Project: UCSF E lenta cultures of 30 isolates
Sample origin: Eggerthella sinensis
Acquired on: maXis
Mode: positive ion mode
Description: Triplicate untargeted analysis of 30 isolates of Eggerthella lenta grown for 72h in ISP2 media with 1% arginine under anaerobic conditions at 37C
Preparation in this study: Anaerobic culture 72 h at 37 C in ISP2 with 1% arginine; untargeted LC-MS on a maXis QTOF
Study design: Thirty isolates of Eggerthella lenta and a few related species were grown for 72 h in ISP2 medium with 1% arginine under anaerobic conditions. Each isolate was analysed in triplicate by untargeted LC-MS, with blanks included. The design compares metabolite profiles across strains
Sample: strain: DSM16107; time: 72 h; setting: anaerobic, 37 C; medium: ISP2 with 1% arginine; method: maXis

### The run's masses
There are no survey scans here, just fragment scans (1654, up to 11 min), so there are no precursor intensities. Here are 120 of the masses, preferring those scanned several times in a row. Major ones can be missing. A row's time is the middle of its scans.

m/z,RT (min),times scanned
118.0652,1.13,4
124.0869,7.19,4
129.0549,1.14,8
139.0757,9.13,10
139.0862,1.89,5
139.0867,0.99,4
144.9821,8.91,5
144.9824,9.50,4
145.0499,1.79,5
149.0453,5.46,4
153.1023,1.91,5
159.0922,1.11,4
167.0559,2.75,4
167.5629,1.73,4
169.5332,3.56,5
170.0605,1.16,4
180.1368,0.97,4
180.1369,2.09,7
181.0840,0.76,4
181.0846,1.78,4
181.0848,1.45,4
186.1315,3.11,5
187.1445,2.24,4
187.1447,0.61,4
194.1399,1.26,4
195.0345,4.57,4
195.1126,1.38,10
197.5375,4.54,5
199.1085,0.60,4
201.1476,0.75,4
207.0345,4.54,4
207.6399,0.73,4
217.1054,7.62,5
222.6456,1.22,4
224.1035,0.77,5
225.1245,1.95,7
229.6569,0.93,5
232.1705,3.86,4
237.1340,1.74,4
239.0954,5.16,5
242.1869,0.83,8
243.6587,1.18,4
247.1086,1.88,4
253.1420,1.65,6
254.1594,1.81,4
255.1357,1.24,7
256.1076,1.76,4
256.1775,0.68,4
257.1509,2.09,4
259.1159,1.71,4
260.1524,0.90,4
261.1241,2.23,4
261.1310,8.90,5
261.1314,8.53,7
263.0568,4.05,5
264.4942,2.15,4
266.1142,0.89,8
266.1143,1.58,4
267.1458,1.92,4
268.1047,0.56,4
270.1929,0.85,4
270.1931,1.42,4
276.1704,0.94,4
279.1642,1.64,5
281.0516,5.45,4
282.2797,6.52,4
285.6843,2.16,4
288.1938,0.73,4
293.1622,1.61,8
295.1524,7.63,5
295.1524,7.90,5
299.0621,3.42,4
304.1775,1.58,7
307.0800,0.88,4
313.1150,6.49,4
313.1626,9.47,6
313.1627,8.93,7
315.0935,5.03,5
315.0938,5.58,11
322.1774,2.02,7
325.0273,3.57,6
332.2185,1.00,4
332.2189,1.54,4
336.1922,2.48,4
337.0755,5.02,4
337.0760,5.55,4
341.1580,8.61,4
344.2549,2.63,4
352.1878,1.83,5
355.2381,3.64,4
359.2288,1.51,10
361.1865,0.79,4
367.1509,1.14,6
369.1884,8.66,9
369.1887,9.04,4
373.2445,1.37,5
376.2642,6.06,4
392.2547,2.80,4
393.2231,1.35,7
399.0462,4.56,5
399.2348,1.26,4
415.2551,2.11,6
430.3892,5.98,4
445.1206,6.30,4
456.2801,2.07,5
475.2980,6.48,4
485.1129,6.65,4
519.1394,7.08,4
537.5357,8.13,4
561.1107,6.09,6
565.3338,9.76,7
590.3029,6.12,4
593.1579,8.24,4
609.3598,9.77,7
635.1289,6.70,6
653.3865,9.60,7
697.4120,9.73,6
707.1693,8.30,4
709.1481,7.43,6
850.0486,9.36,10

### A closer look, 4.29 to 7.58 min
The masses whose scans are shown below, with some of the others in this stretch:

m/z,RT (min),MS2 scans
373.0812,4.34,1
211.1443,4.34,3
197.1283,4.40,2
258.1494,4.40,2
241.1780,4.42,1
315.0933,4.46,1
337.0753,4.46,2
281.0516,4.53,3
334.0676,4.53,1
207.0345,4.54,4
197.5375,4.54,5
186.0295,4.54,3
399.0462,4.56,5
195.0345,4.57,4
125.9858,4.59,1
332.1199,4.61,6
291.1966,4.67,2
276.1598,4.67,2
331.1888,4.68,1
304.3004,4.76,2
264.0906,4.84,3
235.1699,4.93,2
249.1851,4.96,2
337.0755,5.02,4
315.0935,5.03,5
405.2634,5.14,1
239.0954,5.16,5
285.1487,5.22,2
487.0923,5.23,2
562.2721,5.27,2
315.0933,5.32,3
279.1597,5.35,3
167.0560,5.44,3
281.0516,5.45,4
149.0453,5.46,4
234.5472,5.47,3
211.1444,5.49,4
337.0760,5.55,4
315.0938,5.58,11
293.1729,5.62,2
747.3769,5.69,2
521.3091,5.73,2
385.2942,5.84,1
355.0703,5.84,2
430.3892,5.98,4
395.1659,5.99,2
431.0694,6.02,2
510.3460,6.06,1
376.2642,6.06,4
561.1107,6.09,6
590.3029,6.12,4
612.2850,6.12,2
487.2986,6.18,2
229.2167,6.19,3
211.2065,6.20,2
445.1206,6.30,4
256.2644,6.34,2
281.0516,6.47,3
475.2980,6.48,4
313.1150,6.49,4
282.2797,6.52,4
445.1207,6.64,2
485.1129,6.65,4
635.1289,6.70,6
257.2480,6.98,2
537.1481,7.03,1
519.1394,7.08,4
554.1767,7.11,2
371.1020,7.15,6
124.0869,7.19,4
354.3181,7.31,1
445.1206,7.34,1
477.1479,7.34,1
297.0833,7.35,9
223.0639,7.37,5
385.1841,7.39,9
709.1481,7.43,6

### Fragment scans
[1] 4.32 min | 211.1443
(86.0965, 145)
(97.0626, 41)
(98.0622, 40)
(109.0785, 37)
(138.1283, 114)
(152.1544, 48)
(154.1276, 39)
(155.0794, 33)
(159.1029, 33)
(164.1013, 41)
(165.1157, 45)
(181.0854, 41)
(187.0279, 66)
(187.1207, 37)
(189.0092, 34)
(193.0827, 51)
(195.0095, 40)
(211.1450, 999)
Ion formula C11H19N2O2+; adduct and structure open.

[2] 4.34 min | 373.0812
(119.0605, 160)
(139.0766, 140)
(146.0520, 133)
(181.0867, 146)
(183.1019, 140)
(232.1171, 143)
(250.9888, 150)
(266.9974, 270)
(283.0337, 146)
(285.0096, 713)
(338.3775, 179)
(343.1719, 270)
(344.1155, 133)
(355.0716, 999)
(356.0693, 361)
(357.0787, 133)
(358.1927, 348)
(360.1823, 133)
Reads as siloxane background ion. A better scan would help confirm this. (p = 0.93)

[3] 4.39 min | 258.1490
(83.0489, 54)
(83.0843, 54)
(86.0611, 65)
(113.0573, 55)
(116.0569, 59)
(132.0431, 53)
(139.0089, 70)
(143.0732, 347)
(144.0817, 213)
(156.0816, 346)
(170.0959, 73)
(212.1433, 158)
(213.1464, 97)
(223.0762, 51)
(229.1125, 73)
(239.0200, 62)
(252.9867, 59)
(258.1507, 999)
C16H20NO2+; most likely C16H19NO2 as [M+H]+. No structure assigned. (p = 0.84).
Assigned peaks: m/z 258.1507 C16H20NO2+ (precursor); m/z 212.1433 C15H18N+; m/z 170.0959 C12H12N+; m/z 156.0816 C11H10N+; m/z 144.0817 C10H10N+; m/z 143.0732 C10H9N+•; m/z 86.0611 C4H8NO+; m/z 83.0489 C5H7O+

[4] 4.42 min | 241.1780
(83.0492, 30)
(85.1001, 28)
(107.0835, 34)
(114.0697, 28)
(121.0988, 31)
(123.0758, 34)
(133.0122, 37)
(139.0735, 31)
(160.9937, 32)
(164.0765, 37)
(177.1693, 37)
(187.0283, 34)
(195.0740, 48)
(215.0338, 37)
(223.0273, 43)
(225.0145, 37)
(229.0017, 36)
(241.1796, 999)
C12H26NaO3+; most likely C12H26O3 as [M+Na]+. No structure assigned.

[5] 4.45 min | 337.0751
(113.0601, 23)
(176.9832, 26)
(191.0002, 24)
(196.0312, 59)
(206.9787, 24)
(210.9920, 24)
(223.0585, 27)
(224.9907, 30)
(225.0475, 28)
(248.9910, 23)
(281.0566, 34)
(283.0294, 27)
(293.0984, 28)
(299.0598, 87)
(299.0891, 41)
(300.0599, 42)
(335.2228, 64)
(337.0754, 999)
Reads as siloxane background ion. A better scan would help confirm this. (p = 0.93)

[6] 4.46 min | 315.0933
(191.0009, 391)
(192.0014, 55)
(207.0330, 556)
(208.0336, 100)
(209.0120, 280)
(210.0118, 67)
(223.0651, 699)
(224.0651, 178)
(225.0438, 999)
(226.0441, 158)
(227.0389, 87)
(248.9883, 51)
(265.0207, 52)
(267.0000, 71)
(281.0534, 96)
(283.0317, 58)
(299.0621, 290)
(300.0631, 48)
Reads as siloxane background ion. (p = 0.95)

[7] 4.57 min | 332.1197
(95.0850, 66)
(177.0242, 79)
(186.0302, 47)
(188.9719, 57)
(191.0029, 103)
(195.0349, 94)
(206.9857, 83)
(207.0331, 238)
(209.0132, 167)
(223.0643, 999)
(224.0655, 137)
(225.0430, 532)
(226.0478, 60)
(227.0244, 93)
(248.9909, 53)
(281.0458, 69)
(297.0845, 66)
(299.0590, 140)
Reads as siloxane background ion. (p = 0.95)

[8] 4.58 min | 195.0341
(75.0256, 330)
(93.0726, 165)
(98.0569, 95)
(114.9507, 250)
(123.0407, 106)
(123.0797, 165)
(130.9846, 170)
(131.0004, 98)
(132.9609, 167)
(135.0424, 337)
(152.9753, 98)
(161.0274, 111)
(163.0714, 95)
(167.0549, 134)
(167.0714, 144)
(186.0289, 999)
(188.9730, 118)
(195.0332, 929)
Unassigned.

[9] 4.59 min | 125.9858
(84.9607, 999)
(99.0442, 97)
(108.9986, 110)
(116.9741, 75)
Reads as inorganic or metal-containing ion. (p = 0.65)

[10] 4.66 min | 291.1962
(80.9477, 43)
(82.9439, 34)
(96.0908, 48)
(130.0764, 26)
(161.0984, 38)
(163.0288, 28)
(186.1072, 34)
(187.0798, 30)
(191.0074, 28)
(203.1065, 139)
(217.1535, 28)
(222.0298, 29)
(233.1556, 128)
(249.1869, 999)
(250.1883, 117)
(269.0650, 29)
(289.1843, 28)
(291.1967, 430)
C18H27O3+; most likely C18H26O3 as [M+H]+. No structure assigned. A better scan would help confirm this. (p = 0.76).
Chance of each structure for C18H26O3 [M+H]+: 0.23 Octinoxate, CCCCC(CC)COC(=O)C=Cc1ccc(OC)cc1; 0.05 COc1cc(C)c(OC(C)=O)c2c1C(C)CCC2C(C)C; 0.72 none of these
Assigned peaks: m/z 291.1967 C18H27O3+ (precursor); m/z 249.1869 C16H25O2+; m/z 203.1065 C13H15O2+

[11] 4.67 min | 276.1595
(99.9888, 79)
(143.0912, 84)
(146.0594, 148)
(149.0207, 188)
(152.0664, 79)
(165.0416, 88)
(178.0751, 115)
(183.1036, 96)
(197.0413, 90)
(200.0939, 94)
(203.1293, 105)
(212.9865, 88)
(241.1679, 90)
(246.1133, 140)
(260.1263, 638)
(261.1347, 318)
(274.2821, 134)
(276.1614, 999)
Best ion formula, uncertain: C16H22NO3+.

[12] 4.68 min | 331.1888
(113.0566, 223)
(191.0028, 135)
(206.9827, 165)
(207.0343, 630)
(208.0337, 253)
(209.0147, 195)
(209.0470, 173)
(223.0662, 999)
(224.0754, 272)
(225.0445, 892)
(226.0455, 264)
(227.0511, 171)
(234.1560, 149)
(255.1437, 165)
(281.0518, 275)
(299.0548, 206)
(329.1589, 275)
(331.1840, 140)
Best ion formula, uncertain: C18H28NaO4+. Much of the strong signal is not assigned to this ion.

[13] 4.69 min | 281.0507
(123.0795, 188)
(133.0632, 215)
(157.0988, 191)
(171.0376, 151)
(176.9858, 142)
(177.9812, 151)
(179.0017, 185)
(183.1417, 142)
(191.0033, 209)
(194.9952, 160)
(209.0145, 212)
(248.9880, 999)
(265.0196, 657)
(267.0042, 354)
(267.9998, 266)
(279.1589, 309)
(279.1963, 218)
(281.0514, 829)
Unknown.

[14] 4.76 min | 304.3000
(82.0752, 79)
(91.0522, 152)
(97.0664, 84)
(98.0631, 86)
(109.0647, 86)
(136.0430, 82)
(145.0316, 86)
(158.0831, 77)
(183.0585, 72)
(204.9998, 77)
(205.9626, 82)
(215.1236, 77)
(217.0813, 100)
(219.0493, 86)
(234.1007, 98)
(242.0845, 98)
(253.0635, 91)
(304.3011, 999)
Ion formula C21H38N+; adduct and structure open. A better scan would help confirm this.

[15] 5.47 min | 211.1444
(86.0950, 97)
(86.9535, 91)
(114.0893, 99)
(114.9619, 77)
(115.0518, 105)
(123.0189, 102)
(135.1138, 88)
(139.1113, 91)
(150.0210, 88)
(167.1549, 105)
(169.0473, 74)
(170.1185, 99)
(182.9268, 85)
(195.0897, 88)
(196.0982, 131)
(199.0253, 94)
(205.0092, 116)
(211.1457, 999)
Best ion formula, uncertain: C11H19N2O2+.

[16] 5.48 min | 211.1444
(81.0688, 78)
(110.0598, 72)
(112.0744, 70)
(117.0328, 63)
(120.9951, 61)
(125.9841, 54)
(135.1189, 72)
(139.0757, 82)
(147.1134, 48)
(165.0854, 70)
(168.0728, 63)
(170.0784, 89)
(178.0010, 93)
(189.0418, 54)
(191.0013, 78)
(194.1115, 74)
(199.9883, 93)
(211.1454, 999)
Best ion formula, uncertain: C11H19N2O2+. A better scan would help confirm this.

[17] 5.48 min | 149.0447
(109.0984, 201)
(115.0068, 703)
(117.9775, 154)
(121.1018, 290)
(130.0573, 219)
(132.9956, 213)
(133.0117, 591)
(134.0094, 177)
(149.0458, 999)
Ion formula C5H9O5+; adduct and structure open. A better scan would help confirm this.

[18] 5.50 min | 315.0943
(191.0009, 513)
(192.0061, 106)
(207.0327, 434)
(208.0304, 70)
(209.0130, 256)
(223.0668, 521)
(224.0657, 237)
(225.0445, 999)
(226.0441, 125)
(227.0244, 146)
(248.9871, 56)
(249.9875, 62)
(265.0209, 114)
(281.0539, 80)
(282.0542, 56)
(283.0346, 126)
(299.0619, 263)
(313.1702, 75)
Reads as siloxane background ion. (p = 0.95)

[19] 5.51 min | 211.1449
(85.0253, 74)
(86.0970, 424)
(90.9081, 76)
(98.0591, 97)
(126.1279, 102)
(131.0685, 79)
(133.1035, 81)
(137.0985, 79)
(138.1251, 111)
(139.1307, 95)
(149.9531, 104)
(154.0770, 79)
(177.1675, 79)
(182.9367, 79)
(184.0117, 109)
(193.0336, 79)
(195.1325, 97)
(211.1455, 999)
C11H19N2O2+; most likely C11H18N2O2 as [M+H]+. No structure assigned.

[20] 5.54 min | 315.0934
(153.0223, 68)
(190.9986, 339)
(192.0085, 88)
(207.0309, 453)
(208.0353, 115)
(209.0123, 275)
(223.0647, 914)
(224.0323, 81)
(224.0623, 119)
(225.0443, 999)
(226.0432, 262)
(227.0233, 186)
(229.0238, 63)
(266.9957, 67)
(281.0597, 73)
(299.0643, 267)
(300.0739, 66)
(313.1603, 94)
Reads as siloxane background ion. (p = 0.95)

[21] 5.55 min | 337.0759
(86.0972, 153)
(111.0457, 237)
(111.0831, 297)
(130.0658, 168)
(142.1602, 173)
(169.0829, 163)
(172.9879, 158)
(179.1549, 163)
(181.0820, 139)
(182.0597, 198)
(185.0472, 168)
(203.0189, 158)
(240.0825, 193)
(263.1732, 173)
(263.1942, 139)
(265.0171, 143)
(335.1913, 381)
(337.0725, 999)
Fragments with one fitting formula: 130.0658 C9H8N+, 86.0972 C5H12N+.

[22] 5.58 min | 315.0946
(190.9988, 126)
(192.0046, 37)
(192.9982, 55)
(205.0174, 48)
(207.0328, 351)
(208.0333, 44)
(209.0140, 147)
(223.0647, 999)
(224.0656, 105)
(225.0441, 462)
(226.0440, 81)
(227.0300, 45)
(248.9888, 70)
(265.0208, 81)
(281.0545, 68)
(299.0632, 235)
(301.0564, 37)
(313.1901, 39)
Reads as siloxane background ion. (p = 0.95)

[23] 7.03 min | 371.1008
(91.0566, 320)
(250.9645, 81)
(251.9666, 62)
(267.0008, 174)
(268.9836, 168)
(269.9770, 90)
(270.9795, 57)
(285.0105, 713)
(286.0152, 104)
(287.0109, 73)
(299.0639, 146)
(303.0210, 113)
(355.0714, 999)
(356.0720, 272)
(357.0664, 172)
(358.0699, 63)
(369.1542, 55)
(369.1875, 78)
Reads as siloxane background ion. (p = 0.95)

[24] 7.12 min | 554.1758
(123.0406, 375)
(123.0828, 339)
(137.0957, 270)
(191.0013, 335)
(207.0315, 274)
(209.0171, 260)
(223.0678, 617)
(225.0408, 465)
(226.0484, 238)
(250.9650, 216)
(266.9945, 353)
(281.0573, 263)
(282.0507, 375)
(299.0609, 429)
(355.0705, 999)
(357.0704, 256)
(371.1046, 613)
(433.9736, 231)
Reads as siloxane background ion. A better scan would help confirm this. (p = 0.93)

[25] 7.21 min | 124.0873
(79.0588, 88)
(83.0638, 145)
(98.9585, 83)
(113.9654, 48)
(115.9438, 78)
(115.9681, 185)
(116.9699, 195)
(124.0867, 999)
Ion formula C6H10N3+; adduct and structure open. A better scan would help confirm this.

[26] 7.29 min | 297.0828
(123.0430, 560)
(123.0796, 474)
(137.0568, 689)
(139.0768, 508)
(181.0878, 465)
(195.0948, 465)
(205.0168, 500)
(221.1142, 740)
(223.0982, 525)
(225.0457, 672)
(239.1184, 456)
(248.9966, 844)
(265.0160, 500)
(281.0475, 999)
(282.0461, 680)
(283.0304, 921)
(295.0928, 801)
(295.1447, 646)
Best ion formula, uncertain: C12H13F3N2NaO2+. A better scan would help confirm this. Much of the strong signal is not assigned to this ion.

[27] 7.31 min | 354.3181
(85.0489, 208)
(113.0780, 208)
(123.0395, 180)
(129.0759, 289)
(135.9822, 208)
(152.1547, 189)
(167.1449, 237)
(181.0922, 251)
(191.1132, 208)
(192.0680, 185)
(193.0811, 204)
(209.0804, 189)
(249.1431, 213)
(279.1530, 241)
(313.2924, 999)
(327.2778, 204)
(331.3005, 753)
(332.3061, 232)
No confident match or formula.

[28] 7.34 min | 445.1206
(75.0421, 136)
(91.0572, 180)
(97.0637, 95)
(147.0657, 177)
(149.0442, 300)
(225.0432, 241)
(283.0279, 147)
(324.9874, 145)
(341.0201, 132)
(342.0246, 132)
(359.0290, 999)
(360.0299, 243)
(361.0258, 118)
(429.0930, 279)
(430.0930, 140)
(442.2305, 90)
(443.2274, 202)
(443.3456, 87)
Best ion formula, uncertain: C20H26KN2O5S+. A better scan would help confirm this. Much of the strong signal is not assigned to this ion.

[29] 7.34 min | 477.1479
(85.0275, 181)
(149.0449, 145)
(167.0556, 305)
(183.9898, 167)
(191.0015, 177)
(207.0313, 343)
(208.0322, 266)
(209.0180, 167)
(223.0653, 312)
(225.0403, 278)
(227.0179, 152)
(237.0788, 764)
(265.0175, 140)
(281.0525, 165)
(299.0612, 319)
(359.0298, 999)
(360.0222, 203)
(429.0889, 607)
No confident match or formula.

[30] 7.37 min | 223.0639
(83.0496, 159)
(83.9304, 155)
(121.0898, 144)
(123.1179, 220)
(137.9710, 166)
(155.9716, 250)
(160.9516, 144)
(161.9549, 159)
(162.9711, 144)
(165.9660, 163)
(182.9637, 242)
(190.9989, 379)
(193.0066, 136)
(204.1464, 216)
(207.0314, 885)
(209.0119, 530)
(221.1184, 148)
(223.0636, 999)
Fragments with one fitting formula: 83.0496 C5H7O+.

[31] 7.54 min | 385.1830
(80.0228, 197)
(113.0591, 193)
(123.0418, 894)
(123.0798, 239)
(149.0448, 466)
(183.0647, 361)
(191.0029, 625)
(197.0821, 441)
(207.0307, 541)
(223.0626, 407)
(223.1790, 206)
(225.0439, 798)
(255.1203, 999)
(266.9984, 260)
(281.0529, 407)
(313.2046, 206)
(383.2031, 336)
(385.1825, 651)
Reads as siloxane background ion. A better scan would help confirm this. (p = 0.93)

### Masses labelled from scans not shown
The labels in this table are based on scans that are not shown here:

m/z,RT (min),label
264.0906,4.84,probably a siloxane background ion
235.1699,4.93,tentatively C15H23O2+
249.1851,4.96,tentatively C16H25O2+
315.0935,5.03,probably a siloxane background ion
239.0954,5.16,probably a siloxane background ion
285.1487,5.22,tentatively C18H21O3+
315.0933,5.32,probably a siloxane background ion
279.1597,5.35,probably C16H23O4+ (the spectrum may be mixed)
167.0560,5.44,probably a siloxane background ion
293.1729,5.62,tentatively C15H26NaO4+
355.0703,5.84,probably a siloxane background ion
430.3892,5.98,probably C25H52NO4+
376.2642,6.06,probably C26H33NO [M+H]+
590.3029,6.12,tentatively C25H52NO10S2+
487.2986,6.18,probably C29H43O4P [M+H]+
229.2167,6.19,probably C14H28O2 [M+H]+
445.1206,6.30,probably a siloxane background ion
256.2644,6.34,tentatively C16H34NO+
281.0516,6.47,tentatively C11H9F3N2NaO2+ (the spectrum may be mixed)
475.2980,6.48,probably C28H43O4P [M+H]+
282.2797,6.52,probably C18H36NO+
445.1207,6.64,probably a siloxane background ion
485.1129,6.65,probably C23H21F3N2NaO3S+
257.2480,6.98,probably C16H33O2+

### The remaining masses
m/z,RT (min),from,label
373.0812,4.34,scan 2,probably a siloxane background ion
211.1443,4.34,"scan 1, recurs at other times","probably C11H19N2O2+ (perhaps background, or a peak's tail)"
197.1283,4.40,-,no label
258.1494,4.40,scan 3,probably C16H19NO2 [M+H]+
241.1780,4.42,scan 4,probably C12H26O3 [M+Na]+
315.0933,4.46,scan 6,probably a siloxane background ion
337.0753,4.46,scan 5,probably a siloxane background ion
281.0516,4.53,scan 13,no label
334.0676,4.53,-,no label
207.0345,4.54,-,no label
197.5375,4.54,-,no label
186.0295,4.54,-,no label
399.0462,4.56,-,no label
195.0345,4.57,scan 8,no label
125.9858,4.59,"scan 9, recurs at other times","probably an inorganic or metal-containing ion (perhaps background, or a peak's tail)"
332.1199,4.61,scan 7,probably a siloxane background ion
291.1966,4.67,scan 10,probably C18H26O3 [M+H]+
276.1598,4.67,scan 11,tentatively C16H22NO3+
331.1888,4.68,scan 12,tentatively C18H28NaO4+ (the spectrum may be mixed)
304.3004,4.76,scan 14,probably C21H38N+
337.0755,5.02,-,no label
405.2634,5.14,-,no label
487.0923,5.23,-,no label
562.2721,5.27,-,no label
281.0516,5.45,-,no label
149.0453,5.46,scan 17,probably C5H9O5+
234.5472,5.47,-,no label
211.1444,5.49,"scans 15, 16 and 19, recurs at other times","probably C11H18N2O2 [M+H]+ (perhaps background, or a peak's tail)"
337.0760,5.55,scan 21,no label
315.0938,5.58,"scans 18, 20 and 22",probably a siloxane background ion
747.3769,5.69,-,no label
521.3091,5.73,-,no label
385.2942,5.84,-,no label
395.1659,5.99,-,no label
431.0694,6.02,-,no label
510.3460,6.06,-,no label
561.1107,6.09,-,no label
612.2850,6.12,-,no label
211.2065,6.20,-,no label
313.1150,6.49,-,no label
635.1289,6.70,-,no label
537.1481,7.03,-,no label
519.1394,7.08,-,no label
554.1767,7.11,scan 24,probably a siloxane background ion
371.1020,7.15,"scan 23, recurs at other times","probably a siloxane background ion (perhaps background, or a peak's tail)"
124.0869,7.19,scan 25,probably C6H10N3+
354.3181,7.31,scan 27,no label
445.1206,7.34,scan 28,tentatively C20H26KN2O5S+ (the spectrum may be mixed)
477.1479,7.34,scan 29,no label
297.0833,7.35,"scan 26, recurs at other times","tentatively C12H13F3N2NaO2+ (the spectrum may be mixed) (perhaps background, or a peak's tail)"
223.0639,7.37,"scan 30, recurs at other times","no label (perhaps background, or a peak's tail)"
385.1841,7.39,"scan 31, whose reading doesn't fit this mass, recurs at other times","no label (perhaps background, or a peak's tail)"
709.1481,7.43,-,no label